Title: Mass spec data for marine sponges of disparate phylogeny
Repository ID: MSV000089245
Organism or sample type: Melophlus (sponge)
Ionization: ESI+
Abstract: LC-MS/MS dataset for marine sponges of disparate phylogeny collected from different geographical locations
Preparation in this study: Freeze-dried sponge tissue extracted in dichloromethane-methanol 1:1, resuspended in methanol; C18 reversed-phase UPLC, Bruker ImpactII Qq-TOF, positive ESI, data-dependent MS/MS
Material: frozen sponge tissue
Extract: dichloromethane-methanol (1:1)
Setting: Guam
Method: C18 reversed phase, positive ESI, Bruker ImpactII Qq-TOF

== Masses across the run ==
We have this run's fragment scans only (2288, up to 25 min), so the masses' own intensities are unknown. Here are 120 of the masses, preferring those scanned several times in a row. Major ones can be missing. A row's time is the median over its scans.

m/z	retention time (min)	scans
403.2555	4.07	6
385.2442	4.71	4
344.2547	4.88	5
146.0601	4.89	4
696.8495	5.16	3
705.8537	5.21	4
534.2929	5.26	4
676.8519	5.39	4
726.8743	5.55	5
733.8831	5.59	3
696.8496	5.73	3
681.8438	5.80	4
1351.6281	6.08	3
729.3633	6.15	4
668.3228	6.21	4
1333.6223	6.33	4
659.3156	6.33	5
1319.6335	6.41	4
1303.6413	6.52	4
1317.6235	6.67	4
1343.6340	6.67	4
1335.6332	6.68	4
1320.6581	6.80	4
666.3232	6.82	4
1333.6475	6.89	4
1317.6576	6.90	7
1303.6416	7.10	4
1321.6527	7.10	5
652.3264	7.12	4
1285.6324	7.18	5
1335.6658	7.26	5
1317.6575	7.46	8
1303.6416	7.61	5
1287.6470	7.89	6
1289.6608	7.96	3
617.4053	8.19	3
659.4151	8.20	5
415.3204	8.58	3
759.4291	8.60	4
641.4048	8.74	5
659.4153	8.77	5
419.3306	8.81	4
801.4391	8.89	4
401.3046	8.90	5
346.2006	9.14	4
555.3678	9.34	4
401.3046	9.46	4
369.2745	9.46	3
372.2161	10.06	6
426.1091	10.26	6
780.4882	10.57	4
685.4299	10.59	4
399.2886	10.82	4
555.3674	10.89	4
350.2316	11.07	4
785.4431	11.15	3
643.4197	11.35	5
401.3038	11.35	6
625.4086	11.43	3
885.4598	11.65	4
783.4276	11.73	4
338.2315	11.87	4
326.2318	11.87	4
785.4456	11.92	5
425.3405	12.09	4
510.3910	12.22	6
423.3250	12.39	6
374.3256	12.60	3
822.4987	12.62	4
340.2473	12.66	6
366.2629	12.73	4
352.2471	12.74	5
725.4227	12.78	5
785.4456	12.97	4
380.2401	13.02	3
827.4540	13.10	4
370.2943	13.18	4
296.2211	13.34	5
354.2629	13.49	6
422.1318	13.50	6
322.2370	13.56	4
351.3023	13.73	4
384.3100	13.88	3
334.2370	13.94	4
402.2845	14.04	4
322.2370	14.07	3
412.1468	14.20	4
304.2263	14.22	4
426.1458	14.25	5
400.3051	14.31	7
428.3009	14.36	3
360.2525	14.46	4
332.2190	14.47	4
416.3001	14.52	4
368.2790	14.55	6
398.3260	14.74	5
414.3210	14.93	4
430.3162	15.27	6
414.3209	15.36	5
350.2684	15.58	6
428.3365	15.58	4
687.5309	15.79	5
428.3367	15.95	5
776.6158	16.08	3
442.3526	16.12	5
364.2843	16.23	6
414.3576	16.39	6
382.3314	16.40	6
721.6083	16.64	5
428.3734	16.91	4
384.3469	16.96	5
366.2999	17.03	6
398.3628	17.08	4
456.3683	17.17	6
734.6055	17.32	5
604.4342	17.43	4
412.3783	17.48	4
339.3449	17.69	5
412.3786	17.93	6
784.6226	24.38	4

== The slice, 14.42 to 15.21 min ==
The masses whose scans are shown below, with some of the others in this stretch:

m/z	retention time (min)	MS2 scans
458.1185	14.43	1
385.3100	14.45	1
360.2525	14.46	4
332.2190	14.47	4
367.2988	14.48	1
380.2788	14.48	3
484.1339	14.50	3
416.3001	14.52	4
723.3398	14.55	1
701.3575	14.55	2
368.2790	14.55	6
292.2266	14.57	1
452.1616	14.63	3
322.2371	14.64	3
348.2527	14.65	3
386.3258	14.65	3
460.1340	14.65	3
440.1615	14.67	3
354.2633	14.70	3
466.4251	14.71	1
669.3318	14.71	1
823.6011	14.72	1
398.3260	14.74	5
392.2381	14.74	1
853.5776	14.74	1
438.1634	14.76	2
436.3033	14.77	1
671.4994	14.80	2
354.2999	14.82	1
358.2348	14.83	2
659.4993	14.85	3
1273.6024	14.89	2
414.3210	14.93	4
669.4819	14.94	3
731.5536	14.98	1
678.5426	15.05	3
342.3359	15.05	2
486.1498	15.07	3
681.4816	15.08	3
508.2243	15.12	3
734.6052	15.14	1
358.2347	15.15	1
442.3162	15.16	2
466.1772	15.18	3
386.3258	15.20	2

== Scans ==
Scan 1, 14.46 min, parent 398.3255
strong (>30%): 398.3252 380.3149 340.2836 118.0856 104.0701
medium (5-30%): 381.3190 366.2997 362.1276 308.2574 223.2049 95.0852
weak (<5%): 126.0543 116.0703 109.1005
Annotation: The ion is C23H44NO4+. Likely class: Carboxylic acids and derivatives.
Peak formulas, by exact mass: 95.0852: C7H11+ | 104.0701: C4H10NO2+ | 109.1005: C8H13+ | 116.0703: C5H10NO2+ | 118.0856: C5H12NO2+ | 126.0543: C6H8NO2+ | 223.2049: C15H27O+ | 308.2574: C19H34NO2+ (loss of C4H10O2) | 340.2836: C20H38NO3+ (loss of C3H6O) | 366.2997: C22H40NO3+ (loss of CH4O) | 380.3149: C23H42NO3+ (loss of H2O) | 398.3252: C23H44NO4+ precursor

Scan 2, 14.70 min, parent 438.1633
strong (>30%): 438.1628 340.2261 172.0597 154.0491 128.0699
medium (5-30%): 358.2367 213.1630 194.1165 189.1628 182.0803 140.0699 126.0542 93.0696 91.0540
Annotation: Fragments with one fitting formula: 93.0696 C7H9+, 91.0540 C7H7+. Ranked ion formulas (unconfirmed): C22H33BrNO3+, score 0.08. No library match.

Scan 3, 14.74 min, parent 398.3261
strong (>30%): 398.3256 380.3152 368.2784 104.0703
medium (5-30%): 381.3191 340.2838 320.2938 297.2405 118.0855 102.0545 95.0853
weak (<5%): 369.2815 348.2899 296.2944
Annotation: The ion is C23H44NO4+.
Peak formulas, by exact mass: 95.0853: C7H11+ | 102.0545: C4H8NO2+ | 104.0703: C4H10NO2+ | 118.0855: C5H12NO2+ | 296.2944: C19H38NO+ | 320.2938: C21H38NO+ (loss of C2H6O3) | 340.2838: C20H38NO3+ (loss of C3H6O) | 368.2784: C21H38NO4+ (loss of C2H6) | 380.3152: C23H42NO3+ (loss of H2O) | 398.3256: C23H44NO4+ precursor

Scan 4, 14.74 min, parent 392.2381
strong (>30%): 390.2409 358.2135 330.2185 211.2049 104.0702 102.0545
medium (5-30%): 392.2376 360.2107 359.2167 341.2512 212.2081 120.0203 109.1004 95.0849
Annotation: Losses from the precursor: CH4O to 360.2107. Fragments with one fitting formula: 109.1004 C8H13+, 104.0702 C4H10NO2+, 102.0545 C4H8NO2+, 95.0849 C7H11+. Formula: undetermined. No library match.

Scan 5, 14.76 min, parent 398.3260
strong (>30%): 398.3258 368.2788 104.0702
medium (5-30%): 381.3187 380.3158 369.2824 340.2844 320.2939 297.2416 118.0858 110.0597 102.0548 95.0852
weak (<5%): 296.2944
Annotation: The ion is C23H44NO4+.
Peak formulas, by exact mass: 95.0852: C7H11+ | 102.0548: C4H8NO2+ | 104.0702: C4H10NO2+ | 110.0597: C6H8NO+ | 118.0858: C5H12NO2+ | 296.2944: C19H38NO+ | 297.2416: C18H33O3+ | 320.2939: C21H38NO+ (loss of C2H6O3) | 340.2844: C20H38NO3+ (loss of C3H6O) | 368.2788: C21H38NO4+ (loss of C2H6) | 380.3158: C23H42NO3+ (loss of H2O) | 398.3258: C23H44NO4+ precursor

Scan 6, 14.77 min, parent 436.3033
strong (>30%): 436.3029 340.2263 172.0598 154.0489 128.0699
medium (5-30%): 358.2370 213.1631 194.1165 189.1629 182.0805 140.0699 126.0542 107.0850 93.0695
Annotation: The ion is C23H43NNaO5+. This ion alone may not settle the call.
Peak formulas, by exact mass: 93.0695: C7H9+ | 107.0850: C8H11+ | 126.0542: C6H8NO2+ | 128.0699: C6H10NO2+ | 140.0699: C7H10NO2+ | 154.0489: C7H8NO3+ | 172.0598: C7H10NO4+ | 182.0805: C9H12NO3+ | 189.1629: C14H21+ | 194.1165: C11H16NO2+ | 213.1631: C16H21+ | 436.3029: C23H43NNaO5+ precursor

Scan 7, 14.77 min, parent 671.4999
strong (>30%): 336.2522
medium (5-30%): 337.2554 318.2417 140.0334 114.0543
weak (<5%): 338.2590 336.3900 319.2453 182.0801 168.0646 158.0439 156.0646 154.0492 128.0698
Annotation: Ion formula probably C40H67N2O6+.
Peak formulas, by exact mass: 114.0543: C5H8NO2+ | 140.0334: C6H6NO3+ | 318.2417: C20H32NO2+ | 336.2522: C20H34NO3+

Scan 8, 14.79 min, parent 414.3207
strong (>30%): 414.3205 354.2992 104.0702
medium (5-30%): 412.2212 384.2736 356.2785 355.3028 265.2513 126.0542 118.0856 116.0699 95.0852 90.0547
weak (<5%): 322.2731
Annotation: The ion is C23H44NO5+. Likely class: Carboxylic acids and derivatives.
Peak formulas, by exact mass: 90.0547: C3H8NO2+ | 95.0852: C7H11+ | 104.0702: C4H10NO2+ | 116.0699: C5H10NO2+ | 118.0856: C5H12NO2+ | 126.0542: C6H8NO2+ | 265.2513: C18H33O+ | 322.2731: C20H36NO2+ (loss of C3H8O3) | 354.2992: C21H40NO3+ (loss of C2H4O2) | 356.2785: C20H38NO4+ (loss of C3H6O) | 384.2736: C21H38NO5+ (loss of C2H6) | 414.3205: C23H44NO5+ precursor

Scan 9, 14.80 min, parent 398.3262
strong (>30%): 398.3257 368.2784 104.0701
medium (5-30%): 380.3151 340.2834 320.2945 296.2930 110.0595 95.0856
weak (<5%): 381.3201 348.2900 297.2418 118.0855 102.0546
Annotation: The ion is C23H44NO4+.
Peak formulas, by exact mass: 95.0856: C7H11+ | 102.0546: C4H8NO2+ | 104.0701: C4H10NO2+ | 110.0595: C6H8NO+ | 118.0855: C5H12NO2+ | 296.2930: C19H38NO+ | 297.2418: C18H33O3+ | 320.2945: C21H38NO+ (loss of C2H6O3) | 340.2834: C20H38NO3+ (loss of C3H6O) | 348.2900: C22H38NO2+ | 368.2784: C21H38NO4+ (loss of C2H6) | 380.3151: C23H42NO3+ (loss of H2O) | 398.3257: C23H44NO4+ precursor

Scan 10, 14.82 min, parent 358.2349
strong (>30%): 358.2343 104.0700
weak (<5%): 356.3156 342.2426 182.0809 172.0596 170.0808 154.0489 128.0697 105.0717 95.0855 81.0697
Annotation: C20H33NNaO3+; most likely C20H33NO3 as [M+Na]+. No structure assigned. This ion alone may not settle the call.
Peak formulas, by exact mass: 81.0697: C6H9+ | 95.0855: C7H11+ | 104.0700: C4H10NO2+ | 128.0697: C6H10NO2+ | 154.0489: C7H8NO3+ | 170.0808: C8H12NO3+ | 182.0809: C9H12NO3+ | 358.2343: C20H33NNaO3+ precursor

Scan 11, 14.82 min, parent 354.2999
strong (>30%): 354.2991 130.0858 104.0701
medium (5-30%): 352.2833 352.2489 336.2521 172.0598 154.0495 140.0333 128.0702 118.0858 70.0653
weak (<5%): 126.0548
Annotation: A weak lead: FA 18:1 amide of alanine, C21H39NO3, [M+H]+.
Peak formulas, by exact mass: 70.0653: C4H8N+ | 104.0701: C4H10NO2+ | 118.0858: C5H12NO2+ | 126.0548: C6H8NO2+ | 128.0702: C6H10NO2+ | 130.0858: C6H12NO2+ | 354.2991: C21H40NO3+ precursor

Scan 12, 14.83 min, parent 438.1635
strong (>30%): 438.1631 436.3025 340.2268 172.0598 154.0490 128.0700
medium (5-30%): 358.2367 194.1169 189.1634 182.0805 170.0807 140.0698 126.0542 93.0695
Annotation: Fragments with one fitting formula: 93.0695 C7H9+. Formula: undetermined. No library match.

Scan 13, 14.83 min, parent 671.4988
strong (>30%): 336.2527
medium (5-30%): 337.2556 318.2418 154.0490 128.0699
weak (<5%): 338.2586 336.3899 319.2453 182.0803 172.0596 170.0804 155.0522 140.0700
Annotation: Comes out with scan 10, and the two masses fit one molecule, C20H33NO3, as [M+Na]+ there and [2M+H]+ here. That would make the ion C40H67N2O6+.
Peak formulas, by exact mass: 128.0699: C6H10NO2+ | 154.0490: C7H8NO3+ | 172.0596: C7H10NO4+ | 318.2418: C20H32NO2+ | 336.2527: C20H34NO3+

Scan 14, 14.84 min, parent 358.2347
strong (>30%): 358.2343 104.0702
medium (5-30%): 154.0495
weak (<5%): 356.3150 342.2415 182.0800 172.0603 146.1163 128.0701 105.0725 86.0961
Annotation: C20H33NNaO3+; most likely C20H33NO3 as [M+Na]+. No structure assigned. This ion alone may not settle the call.
Peak formulas, by exact mass: 86.0961: C5H12N+ | 104.0702: C4H10NO2+ | 128.0701: C6H10NO2+ | 154.0495: C7H8NO3+ | 358.2343: C20H33NNaO3+ precursor

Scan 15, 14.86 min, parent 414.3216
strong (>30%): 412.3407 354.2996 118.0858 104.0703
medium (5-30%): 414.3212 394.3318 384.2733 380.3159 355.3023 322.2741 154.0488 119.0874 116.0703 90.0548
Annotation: C23H44NO5+; most likely C23H43NO5 as [M+H]+. No structure assigned.
Peak formulas, by exact mass: 90.0548: C3H8NO2+ | 104.0703: C4H10NO2+ | 116.0703: C5H10NO2+ | 118.0858: C5H12NO2+ | 322.2741: C20H36NO2+ (loss of C3H8O3) | 354.2996: C21H40NO3+ (loss of C2H4O2) | 384.2733: C21H38NO5+ (loss of C2H6) | 414.3212: C23H44NO5+ precursor

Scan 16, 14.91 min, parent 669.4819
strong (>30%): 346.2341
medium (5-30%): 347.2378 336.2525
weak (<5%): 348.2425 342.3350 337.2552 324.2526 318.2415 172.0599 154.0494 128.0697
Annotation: Ranked ion formulas (unconfirmed): C40H65N2O6+, score 0.24. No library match.

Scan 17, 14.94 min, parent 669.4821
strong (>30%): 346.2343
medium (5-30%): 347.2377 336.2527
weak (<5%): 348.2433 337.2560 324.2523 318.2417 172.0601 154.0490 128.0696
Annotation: Ranked ion formulas (unconfirmed): C40H65N2O6+, score 0.16. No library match.

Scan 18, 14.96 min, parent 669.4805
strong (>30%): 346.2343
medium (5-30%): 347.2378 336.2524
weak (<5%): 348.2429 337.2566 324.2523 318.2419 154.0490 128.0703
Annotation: Ranked ion formulas (unconfirmed): C33H70N2O9P+, score 0.15; C40H65N2O6+, score 0.09. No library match.

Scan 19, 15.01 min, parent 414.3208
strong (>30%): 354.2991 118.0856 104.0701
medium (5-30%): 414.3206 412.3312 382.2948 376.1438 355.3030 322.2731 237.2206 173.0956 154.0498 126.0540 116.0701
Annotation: C23H44NO5+; most likely C23H43NO5 as [M+H]+. No structure assigned.
Peak formulas, by exact mass: 104.0701: C4H10NO2+ | 116.0701: C5H10NO2+ | 118.0856: C5H12NO2+ | 126.0540: C6H8NO2+ | 154.0498: C7H8NO3+ | 173.0956: C12H13O+ | 237.2206: C16H29O+ | 322.2731: C20H36NO2+ (loss of C3H8O3) | 354.2991: C21H40NO3+ (loss of C2H4O2) | 382.2948: C22H40NO4+ (loss of CH4O) | 414.3206: C23H44NO5+ precursor

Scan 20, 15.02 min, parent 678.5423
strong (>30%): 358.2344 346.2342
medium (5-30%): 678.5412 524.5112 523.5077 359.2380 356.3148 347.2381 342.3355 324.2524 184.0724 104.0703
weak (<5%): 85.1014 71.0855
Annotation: Ranked ion formulas (unconfirmed): C37H77NO7P+, score 0.62. The first would be C37H76NO7P as [M+H]+. Under C37H77NO7P+: fragment formulas: 523.5077 C34H67O3+, 358.2344 C15H37NO6P+, 356.3148 C21H42NO3+, 342.3355 C21H44NO2+, 324.2524 C19H34NO3+, 184.0724 C5H15NO4P+, 104.0703 C4H10NO2+, 85.1014 C6H13+, 71.0855 C5H11+. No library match.

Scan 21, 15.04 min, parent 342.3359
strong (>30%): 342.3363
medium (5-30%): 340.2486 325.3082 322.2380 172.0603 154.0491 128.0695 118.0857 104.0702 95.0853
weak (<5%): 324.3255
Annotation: C21H44NO2+; most likely C21H43NO2 as [M+H]+. No structure assigned.

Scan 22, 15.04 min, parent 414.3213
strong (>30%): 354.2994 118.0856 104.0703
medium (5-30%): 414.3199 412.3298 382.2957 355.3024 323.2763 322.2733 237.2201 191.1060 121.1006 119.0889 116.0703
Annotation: C23H44NO5+; most likely C23H43NO5 as [M+H]+. No structure assigned.
Peak formulas, by exact mass: 104.0703: C4H10NO2+ | 116.0703: C5H10NO2+ | 118.0856: C5H12NO2+ | 121.1006: C9H13+ | 191.1060: C12H15O2+ | 237.2201: C16H29O+ | 322.2733: C20H36NO2+ (loss of C3H8O3) | 354.2994: C21H40NO3+ (loss of C2H4O2) | 382.2957: C22H40NO4+ (loss of CH4O) | 414.3199: C23H44NO5+ precursor

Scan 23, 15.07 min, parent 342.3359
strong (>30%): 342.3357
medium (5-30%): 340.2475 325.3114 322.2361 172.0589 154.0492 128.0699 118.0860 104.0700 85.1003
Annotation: C21H44NO2+; most likely C21H43NO2 as [M+H]+. No structure assigned.

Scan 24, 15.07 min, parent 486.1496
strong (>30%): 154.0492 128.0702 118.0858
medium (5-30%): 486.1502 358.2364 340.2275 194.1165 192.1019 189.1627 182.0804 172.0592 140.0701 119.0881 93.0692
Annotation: Fragments with one fitting formula: 118.0858 C5H12NO2+, 93.0692 C7H9+. Formula: undetermined. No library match.

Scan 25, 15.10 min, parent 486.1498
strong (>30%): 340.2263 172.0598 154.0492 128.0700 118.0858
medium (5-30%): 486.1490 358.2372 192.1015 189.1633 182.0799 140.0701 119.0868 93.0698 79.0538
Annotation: Fragments with one fitting formula: 118.0858 C5H12NO2+, 93.0698 C7H9+, 79.0538 C6H7+. Formula: undetermined. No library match.

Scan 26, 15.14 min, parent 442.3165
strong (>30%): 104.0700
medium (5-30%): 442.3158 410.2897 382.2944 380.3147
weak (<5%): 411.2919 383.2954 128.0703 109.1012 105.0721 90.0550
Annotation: Ion formula probably C24H44NO6+.
Peak formulas, by exact mass: 90.0550: C3H8NO2+ | 104.0700: C4H10NO2+ | 380.3147: C23H42NO3+ (loss of CH2O3) | 382.2944: C22H40NO4+ (loss of C2H4O2) | 410.2897: C23H40NO5+ (loss of CH4O) | 442.3158: C24H44NO6+ precursor

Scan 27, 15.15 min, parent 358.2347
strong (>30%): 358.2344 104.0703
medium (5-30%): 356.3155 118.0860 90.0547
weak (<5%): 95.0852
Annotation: The ion is C20H33NNaO3+. This ion alone may not settle the call.
Peak formulas, by exact mass: 90.0547: C3H8NO2+ | 95.0852: C7H11+ | 104.0703: C4H10NO2+ | 118.0860: C5H12NO2+ | 358.2344: C20H33NNaO3+ precursor

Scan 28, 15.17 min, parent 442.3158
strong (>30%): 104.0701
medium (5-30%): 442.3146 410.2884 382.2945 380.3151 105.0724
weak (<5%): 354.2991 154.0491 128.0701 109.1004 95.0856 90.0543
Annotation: Ion formula probably C24H44NO6+.
Peak formulas, by exact mass: 95.0856: C7H11+ | 104.0701: C4H10NO2+ | 354.2991: C21H40NO3+ (loss of C3H4O3) | 380.3151: C23H42NO3+ (loss of CH2O3) | 382.2945: C22H40NO4+ (loss of C2H4O2) | 410.2884: C23H40NO5+ (loss of CH4O) | 442.3146: C24H44NO6+ precursor

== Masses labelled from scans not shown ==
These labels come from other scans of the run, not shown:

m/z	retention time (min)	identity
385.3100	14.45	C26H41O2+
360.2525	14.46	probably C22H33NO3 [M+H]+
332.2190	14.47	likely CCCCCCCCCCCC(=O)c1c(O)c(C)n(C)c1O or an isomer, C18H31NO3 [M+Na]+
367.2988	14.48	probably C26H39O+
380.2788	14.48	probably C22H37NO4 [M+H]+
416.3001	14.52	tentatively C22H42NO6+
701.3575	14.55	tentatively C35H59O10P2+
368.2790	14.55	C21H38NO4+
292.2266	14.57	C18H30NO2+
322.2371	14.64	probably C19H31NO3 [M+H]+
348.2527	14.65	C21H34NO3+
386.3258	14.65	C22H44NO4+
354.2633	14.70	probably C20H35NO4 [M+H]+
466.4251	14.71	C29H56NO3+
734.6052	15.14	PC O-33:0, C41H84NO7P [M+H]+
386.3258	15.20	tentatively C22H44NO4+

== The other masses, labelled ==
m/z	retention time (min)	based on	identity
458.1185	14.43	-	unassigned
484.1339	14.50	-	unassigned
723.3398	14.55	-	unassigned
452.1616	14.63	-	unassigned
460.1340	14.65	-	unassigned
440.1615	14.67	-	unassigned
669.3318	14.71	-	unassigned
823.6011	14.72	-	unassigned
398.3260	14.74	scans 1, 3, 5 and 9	C23H44NO4+
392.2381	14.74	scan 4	unassigned
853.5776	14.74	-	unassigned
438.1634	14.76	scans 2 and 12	unassigned
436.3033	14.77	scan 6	probably C23H43NNaO5+
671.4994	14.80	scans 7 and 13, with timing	probably [2M+H]+ of the molecule that gives 358.2348 (C20H33NO3)
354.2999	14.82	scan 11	tentatively FA 18:1 amide of alanine, C21H39NO3 [M+H]+
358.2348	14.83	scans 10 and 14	probably C20H33NO3 [M+Na]+
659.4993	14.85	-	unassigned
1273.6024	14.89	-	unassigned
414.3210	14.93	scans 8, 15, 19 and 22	probably C23H43NO5 [M+H]+
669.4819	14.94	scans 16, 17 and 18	unassigned
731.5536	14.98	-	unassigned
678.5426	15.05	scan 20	unassigned
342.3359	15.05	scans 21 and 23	probably C21H43NO2 [M+H]+
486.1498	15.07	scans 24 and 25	unassigned
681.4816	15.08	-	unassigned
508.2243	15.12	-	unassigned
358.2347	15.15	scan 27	probably C20H33NNaO3+
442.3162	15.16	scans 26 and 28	tentatively C24H44NO6+
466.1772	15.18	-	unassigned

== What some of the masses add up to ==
- At 14.83 min, 2 masses probably come from one molecule, C20H33NO3: 358.2348 [M+Na]+ and 671.4994 [2M+H]+.